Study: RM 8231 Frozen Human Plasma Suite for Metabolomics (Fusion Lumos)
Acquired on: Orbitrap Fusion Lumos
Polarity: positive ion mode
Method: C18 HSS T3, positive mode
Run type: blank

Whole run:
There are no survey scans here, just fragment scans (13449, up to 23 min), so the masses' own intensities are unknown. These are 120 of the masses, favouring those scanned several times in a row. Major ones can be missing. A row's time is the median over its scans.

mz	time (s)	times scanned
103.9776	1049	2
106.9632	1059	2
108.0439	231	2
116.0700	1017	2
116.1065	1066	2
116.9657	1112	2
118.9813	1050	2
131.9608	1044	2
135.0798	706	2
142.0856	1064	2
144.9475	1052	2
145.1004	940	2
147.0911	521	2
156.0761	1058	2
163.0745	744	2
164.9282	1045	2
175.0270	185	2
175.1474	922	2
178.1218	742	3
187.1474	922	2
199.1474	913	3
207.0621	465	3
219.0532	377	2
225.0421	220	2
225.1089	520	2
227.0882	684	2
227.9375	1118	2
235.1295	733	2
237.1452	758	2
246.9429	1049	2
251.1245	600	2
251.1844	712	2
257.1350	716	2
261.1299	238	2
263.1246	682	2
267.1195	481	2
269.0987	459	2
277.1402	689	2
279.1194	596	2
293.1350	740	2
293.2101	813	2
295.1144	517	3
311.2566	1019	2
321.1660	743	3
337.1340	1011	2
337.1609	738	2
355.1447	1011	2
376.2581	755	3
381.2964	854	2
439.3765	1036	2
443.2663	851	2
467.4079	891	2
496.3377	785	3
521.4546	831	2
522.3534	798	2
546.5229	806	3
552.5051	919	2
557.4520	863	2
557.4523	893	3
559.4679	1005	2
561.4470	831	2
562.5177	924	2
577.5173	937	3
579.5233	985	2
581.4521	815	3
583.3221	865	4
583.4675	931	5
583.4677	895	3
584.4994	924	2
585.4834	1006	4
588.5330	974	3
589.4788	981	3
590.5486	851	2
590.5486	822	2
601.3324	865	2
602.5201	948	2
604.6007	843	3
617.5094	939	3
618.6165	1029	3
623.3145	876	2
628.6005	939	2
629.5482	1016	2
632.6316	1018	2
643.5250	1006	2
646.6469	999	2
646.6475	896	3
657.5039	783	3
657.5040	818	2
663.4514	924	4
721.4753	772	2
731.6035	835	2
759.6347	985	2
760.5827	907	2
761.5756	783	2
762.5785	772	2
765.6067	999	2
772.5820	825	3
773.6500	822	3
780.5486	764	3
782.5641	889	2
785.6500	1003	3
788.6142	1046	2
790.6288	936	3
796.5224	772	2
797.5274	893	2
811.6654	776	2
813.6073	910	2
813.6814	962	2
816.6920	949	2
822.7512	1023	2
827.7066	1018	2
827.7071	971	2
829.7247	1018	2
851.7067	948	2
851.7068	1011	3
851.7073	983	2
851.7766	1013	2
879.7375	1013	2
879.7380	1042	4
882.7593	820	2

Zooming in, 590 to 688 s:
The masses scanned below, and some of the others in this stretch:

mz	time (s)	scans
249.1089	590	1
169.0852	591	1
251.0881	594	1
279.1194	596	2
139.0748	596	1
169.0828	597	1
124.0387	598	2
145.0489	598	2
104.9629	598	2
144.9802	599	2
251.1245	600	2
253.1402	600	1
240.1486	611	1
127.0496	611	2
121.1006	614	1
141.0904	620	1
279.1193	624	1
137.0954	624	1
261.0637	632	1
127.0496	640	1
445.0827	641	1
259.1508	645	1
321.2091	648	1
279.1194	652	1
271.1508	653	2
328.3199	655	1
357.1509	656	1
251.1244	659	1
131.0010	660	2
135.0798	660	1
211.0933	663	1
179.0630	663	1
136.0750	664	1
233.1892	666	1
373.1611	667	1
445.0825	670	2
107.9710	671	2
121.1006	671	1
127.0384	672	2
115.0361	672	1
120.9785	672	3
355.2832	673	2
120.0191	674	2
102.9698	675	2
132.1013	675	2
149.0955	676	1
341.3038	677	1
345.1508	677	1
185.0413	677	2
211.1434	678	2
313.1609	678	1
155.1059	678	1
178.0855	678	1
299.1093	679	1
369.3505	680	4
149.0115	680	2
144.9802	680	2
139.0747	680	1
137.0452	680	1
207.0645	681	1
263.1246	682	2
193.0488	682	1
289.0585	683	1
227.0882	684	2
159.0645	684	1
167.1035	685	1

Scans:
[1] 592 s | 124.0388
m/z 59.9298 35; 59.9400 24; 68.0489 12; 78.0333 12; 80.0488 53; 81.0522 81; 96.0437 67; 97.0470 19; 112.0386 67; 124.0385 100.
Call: Ion C6H6NO2+, likely [M+H]+ of C6H5NO2; structure open.
Assigned peaks:
  124.0385 = precursor
  96.0437 = C5H6NO+
  80.0488 = C5H6N+
  78.0333 = C5H4N+
  68.0489 = C4H6N+

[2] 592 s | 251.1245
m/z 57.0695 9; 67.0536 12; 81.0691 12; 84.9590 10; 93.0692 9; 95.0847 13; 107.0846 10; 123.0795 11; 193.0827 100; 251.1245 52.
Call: Ion C12H20NaO4+, likely [M+Na]+ of C12H20O4; structure open.
Assigned peaks:
  251.1245 = precursor
  193.0827 = C9H14NaO3+
  123.0795 = C8H11O+
  107.0846 = C8H11+
  95.0847 = C7H11+
  93.0692 = C7H9+
  81.0691 = C6H9+
  67.0536 = C5H7+
  57.0695 = C4H9+

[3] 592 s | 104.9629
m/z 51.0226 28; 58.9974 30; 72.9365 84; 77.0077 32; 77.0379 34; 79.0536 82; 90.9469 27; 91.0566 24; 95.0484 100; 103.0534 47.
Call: Losses from the precursor: CH4O to 72.9365. No confident formula. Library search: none.

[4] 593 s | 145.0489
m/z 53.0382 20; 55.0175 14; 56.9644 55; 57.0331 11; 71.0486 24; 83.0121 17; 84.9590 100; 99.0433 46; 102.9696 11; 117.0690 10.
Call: Composition C6H9O4+; not identified further. Some main peaks are unassigned, so the spectrum may be mixed.

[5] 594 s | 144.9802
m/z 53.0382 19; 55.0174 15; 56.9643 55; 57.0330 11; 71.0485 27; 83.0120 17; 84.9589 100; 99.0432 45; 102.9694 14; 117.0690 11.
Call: Losses from the precursor: C2H2O to 102.9694, C2H4O2 to 84.9589. Small ions: 83.0120 C4H3O2+. No confident formula. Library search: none.

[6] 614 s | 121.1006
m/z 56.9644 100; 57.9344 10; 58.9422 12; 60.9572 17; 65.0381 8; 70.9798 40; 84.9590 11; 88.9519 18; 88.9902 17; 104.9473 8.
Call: Composition C9H13+; not identified further. May be an in-source fragment. Some main peaks are unassigned, so the spectrum may be mixed.

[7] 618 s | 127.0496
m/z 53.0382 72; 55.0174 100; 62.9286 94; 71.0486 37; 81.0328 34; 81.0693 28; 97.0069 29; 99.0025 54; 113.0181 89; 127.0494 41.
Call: Best ion formula, uncertain: C5H7N2O2+. The call may need more than this one scan.

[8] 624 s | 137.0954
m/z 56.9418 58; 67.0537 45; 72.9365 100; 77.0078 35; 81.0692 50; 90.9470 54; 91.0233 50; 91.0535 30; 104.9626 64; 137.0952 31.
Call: Best ion formula, uncertain: C9H13O+. The call may need more than this one scan. Some main peaks are unassigned, so the spectrum may be mixed.

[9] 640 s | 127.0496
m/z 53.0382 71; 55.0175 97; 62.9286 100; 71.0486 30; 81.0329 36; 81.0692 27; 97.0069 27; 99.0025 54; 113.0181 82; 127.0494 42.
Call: Best ion formula, uncertain: C5H7N2O2+. The call may need more than this one scan.

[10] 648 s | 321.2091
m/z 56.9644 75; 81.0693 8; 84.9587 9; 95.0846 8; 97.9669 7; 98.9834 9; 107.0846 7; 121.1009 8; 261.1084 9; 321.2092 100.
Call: Small ions: 121.1009 C9H13+, 107.0846 C8H11+, 95.0846 C7H11+, 81.0693 C6H9+. No confident formula. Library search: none.

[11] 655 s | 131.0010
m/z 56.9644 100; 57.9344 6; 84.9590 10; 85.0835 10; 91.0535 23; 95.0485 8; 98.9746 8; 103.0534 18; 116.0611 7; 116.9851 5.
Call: Probably not a sample metabolite as such: calcium adduct ion, CaC3H7O3+.

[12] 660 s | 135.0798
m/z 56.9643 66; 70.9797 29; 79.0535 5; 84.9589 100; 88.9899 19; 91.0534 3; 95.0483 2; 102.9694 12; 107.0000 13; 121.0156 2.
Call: Best ion formula, uncertain: C9H11O+. This ion alone may not settle the call. Some main peaks are unassigned, so the spectrum may be mixed.

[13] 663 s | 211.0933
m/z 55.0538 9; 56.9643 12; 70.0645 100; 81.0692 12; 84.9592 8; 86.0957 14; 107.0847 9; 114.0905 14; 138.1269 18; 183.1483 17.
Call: Small ions: 81.0692 C6H9+, 70.0645 C4H8N+, 55.0538 C4H7+. No confident formula. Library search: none.

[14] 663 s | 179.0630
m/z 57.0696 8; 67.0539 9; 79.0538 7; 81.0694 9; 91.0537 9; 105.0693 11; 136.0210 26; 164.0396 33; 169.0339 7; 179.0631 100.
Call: Ion C9H11N2S+, likely [M+H]+ of C9H10N2S; structure open.
Structure candidates for C9H10N2S [M+H]+, most likely first:
  N,N-dimethyl-1,3-benzothiazol-2-amine, CN(C)c1nc2ccccc2s1 0.55
  something else 0.45
Assigned peaks:
  179.0631 = precursor
  164.0396 = C8H8N2S+•
  136.0210 = C7H6NS+
  105.0693 = C8H9+
  91.0537 = C7H7+
  81.0694 = C6H9+
  79.0538 = C6H7+
  67.0539 = C5H7+

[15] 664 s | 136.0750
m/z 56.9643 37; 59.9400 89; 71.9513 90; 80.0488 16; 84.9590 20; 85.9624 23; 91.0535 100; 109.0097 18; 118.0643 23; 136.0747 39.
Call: Composition C8H10NO+; not identified further.

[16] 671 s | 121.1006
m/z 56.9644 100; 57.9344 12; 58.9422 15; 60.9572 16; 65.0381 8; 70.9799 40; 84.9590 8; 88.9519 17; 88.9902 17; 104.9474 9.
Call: Composition C9H13+; not identified further. May be an in-source fragment. Some main peaks are unassigned, so the spectrum may be mixed.

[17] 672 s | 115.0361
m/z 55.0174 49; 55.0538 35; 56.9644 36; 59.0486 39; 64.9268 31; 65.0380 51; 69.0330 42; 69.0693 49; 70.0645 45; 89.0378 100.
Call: Small ions: 59.0486 C3H7O+. No confident formula. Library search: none.

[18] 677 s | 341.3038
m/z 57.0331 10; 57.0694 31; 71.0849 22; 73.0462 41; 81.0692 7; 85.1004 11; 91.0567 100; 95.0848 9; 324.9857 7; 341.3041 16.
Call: Composition C21H41O3+; not identified further. This scan alone may not settle the call. Some main peaks are unassigned, so the spectrum may be mixed.

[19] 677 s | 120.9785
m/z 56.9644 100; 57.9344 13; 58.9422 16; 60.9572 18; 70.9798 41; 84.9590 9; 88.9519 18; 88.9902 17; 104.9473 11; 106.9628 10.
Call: Reads as inorganic or metal-containing ion. This scan alone may not settle the call.

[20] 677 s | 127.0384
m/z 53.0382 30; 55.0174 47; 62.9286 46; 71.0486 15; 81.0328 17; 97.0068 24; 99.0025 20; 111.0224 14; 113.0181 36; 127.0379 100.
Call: Composition C6H7O3+; not identified further. This scan alone may not settle the call.

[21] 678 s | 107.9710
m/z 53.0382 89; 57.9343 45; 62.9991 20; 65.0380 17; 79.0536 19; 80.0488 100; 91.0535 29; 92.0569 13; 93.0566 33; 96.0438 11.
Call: No confident formula. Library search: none.

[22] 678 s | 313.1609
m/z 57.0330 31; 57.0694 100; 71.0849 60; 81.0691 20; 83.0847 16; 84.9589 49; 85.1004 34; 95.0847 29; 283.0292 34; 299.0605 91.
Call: Best ion formula, uncertain: C14H26NaO6+. The call may need more than this one scan.
Assigned peaks:
  95.0847 = C7H11+
  85.1004 = C6H13+
  83.0847 = C6H11+
  81.0691 = C6H9+
  71.0849 = C5H11+
  57.0694 = C4H9+
  57.0330 = C3H5O+

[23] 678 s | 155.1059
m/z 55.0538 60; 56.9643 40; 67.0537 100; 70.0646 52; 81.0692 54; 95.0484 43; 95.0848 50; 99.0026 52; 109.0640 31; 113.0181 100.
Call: Losses from the precursor: C2H6O to 109.0640, C2H4O2 to 95.0848. Small ions: 109.0640 C7H9O+, 95.0848 C7H11+, 95.0484 C6H7O+, 81.0692 C6H9+, 67.0537 C5H7+, 55.0538 C4H7+. No confident formula. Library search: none.

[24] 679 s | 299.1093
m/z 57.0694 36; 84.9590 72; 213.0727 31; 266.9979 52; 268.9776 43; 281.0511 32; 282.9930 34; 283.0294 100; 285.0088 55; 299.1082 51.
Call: Best ion formula, uncertain: C12H20NaO7+. The call may need more than this one scan.

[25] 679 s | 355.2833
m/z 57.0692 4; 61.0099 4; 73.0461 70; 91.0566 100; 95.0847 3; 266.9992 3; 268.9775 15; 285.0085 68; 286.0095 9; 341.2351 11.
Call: Reads as siloxane background ion.

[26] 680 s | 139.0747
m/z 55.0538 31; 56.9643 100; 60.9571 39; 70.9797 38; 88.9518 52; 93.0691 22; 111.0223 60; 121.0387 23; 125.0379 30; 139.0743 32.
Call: Best ion formula, uncertain: C8H11O2+. The call may need more than this one scan. Some main peaks are unassigned, so the spectrum may be mixed.

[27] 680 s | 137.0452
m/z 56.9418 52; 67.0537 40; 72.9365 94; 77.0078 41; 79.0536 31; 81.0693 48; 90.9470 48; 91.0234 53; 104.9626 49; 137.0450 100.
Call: Composition C5H5N4O+; not identified further. Some main peaks are unassigned, so the spectrum may be mixed.

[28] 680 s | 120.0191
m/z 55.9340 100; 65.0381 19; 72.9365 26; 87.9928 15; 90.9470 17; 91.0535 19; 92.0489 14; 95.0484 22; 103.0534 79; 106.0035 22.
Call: Losses from the precursor: CH4O to 87.9928. Small ions: 65.0381 C5H5+. No confident formula. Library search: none.

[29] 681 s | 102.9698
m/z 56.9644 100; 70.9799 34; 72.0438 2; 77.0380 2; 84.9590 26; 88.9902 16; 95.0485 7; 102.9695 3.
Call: Probably not a sample metabolite as such: calcium adduct ion, CaCH3O3+.

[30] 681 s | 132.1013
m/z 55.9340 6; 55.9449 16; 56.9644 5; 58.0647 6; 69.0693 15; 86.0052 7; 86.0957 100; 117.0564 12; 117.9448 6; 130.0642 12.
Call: Tentatively Isoleucine, CCC(C)C(N)C(=O)O or a related isomer (C6H13NO2, [M+H]+). Class: Carboxylic acids and derivatives.
Assigned peaks:
  86.0957 = C5H12N+
  69.0693 = C5H9+
  58.0647 = C3H8N+

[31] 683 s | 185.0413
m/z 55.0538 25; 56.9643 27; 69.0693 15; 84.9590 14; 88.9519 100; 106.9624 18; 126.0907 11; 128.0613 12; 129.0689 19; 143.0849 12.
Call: Small ions: 55.0538 C4H7+. No confident formula. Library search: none.

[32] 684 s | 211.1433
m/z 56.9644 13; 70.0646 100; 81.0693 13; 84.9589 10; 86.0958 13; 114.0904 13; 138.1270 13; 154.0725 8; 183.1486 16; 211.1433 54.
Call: Tentatively Cyclo(proline-leucine), CC(C)CC1NC(=O)C2CCCN2C1=O or a related isomer (C11H18N2O2, [M+H]+). Class: Carboxylic acids and derivatives.
Assigned peaks:
  211.1433 = precursor
  183.1486 = C10H19N2O+
  138.1270 = C9H16N+
  114.0904 = C6H12NO+
  86.0958 = C5H12N+
  81.0693 = C6H9+
  70.0646 = C4H8N+

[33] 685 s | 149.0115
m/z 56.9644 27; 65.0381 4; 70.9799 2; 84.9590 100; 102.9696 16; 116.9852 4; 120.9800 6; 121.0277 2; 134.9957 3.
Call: Probably not a sample metabolite as such: calcium adduct ion, CaC3H9O4+.

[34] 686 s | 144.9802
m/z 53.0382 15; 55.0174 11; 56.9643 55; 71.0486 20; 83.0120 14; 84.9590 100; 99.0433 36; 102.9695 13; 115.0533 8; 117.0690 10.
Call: Losses from the precursor: C2H2O to 102.9695, C2H4O2 to 84.9590. Small ions: 83.0120 C4H3O2+. No confident formula. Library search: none.

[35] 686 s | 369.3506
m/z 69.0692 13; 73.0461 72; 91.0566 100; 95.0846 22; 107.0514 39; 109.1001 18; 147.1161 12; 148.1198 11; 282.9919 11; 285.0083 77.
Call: Composition C27H45+; not identified further. This scan alone may not settle the call. Some main peaks are unassigned, so the spectrum may be mixed.

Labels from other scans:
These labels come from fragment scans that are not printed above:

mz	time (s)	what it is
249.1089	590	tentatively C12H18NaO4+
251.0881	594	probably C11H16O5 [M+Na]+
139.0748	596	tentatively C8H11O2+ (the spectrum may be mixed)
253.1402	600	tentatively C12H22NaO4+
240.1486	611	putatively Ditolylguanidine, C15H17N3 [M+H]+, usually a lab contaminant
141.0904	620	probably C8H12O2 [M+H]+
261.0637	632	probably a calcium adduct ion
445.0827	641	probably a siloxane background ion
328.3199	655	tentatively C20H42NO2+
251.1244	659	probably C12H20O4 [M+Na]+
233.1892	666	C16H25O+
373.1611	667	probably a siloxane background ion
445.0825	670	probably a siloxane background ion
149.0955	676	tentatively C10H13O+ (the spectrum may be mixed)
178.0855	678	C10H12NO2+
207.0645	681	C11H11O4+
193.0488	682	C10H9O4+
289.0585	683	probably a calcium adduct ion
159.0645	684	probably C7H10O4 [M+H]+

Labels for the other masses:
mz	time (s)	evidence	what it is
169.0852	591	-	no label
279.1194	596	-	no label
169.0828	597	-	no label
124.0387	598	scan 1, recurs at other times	probably C6H5NO2 [M+H]+ (perhaps background, or a peak's tail)
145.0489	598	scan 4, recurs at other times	probably C6H9O4+ (the spectrum may be mixed) (perhaps background, or a peak's tail)
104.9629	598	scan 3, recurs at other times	no label (perhaps background, or a peak's tail)
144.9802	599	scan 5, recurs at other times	no label (perhaps background, or a peak's tail)
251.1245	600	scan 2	probably C12H20O4 [M+Na]+
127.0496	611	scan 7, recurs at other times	tentatively C5H7N2O2+ (perhaps background, or a peak's tail)
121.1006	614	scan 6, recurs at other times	probably C9H13+ (the spectrum may be mixed) (perhaps background, or a peak's tail)
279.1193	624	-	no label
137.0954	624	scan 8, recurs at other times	tentatively C9H13O+ (the spectrum may be mixed) (perhaps background, or a peak's tail)
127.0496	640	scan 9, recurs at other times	tentatively C5H7N2O2+ (perhaps background, or a peak's tail)
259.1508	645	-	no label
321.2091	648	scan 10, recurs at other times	no label (perhaps background, or a peak's tail)
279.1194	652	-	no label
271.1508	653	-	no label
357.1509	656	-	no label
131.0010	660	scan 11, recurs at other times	probably a calcium adduct ion (perhaps background, or a peak's tail)
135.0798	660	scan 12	tentatively C9H11O+ (the spectrum may be mixed)
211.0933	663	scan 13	no label
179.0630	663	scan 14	probably C9H10N2S [M+H]+
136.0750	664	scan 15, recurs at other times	probably C8H10NO+ (perhaps background, or a peak's tail)
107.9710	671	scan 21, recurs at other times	no label (perhaps background, or a peak's tail)
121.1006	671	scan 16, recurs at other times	probably C9H13+ (the spectrum may be mixed) (perhaps background, or a peak's tail)
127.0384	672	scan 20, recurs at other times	probably C6H7O3+ (perhaps background, or a peak's tail)
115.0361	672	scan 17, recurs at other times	no label (perhaps background, or a peak's tail)
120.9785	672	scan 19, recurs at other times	probably an inorganic or metal-containing ion (perhaps background, or a peak's tail)
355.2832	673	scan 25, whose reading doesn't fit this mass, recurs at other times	no label (perhaps background, or a peak's tail)
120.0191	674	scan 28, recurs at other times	no label (perhaps background, or a peak's tail)
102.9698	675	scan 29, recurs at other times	probably a calcium adduct ion (perhaps background, or a peak's tail)
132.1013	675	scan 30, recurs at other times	tentatively Isoleucine or an isomer, C6H13NO2 [M+H]+ (perhaps background, or a peak's tail)
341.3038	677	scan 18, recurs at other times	probably C21H41O3+ (the spectrum may be mixed) (perhaps background, or a peak's tail)
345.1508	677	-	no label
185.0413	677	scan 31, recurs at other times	no label (perhaps background, or a peak's tail)
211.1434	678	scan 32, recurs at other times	tentatively Cyclo(proline-leucine) or an isomer, C11H18N2O2 [M+H]+ (perhaps background, or a peak's tail)
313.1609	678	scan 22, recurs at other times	tentatively C14H26NaO6+ (perhaps background, or a peak's tail)
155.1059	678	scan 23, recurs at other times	no label (perhaps background, or a peak's tail)
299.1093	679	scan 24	tentatively C12H20NaO7+
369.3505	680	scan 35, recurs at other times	probably C27H45+ (the spectrum may be mixed) (perhaps background, or a peak's tail)
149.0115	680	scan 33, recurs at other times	probably a calcium adduct ion (perhaps background, or a peak's tail)
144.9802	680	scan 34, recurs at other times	no label (perhaps background, or a peak's tail)
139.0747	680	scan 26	tentatively C8H11O2+ (the spectrum may be mixed)
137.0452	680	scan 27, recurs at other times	probably C5H5N4O+ (the spectrum may be mixed) (perhaps background, or a peak's tail)
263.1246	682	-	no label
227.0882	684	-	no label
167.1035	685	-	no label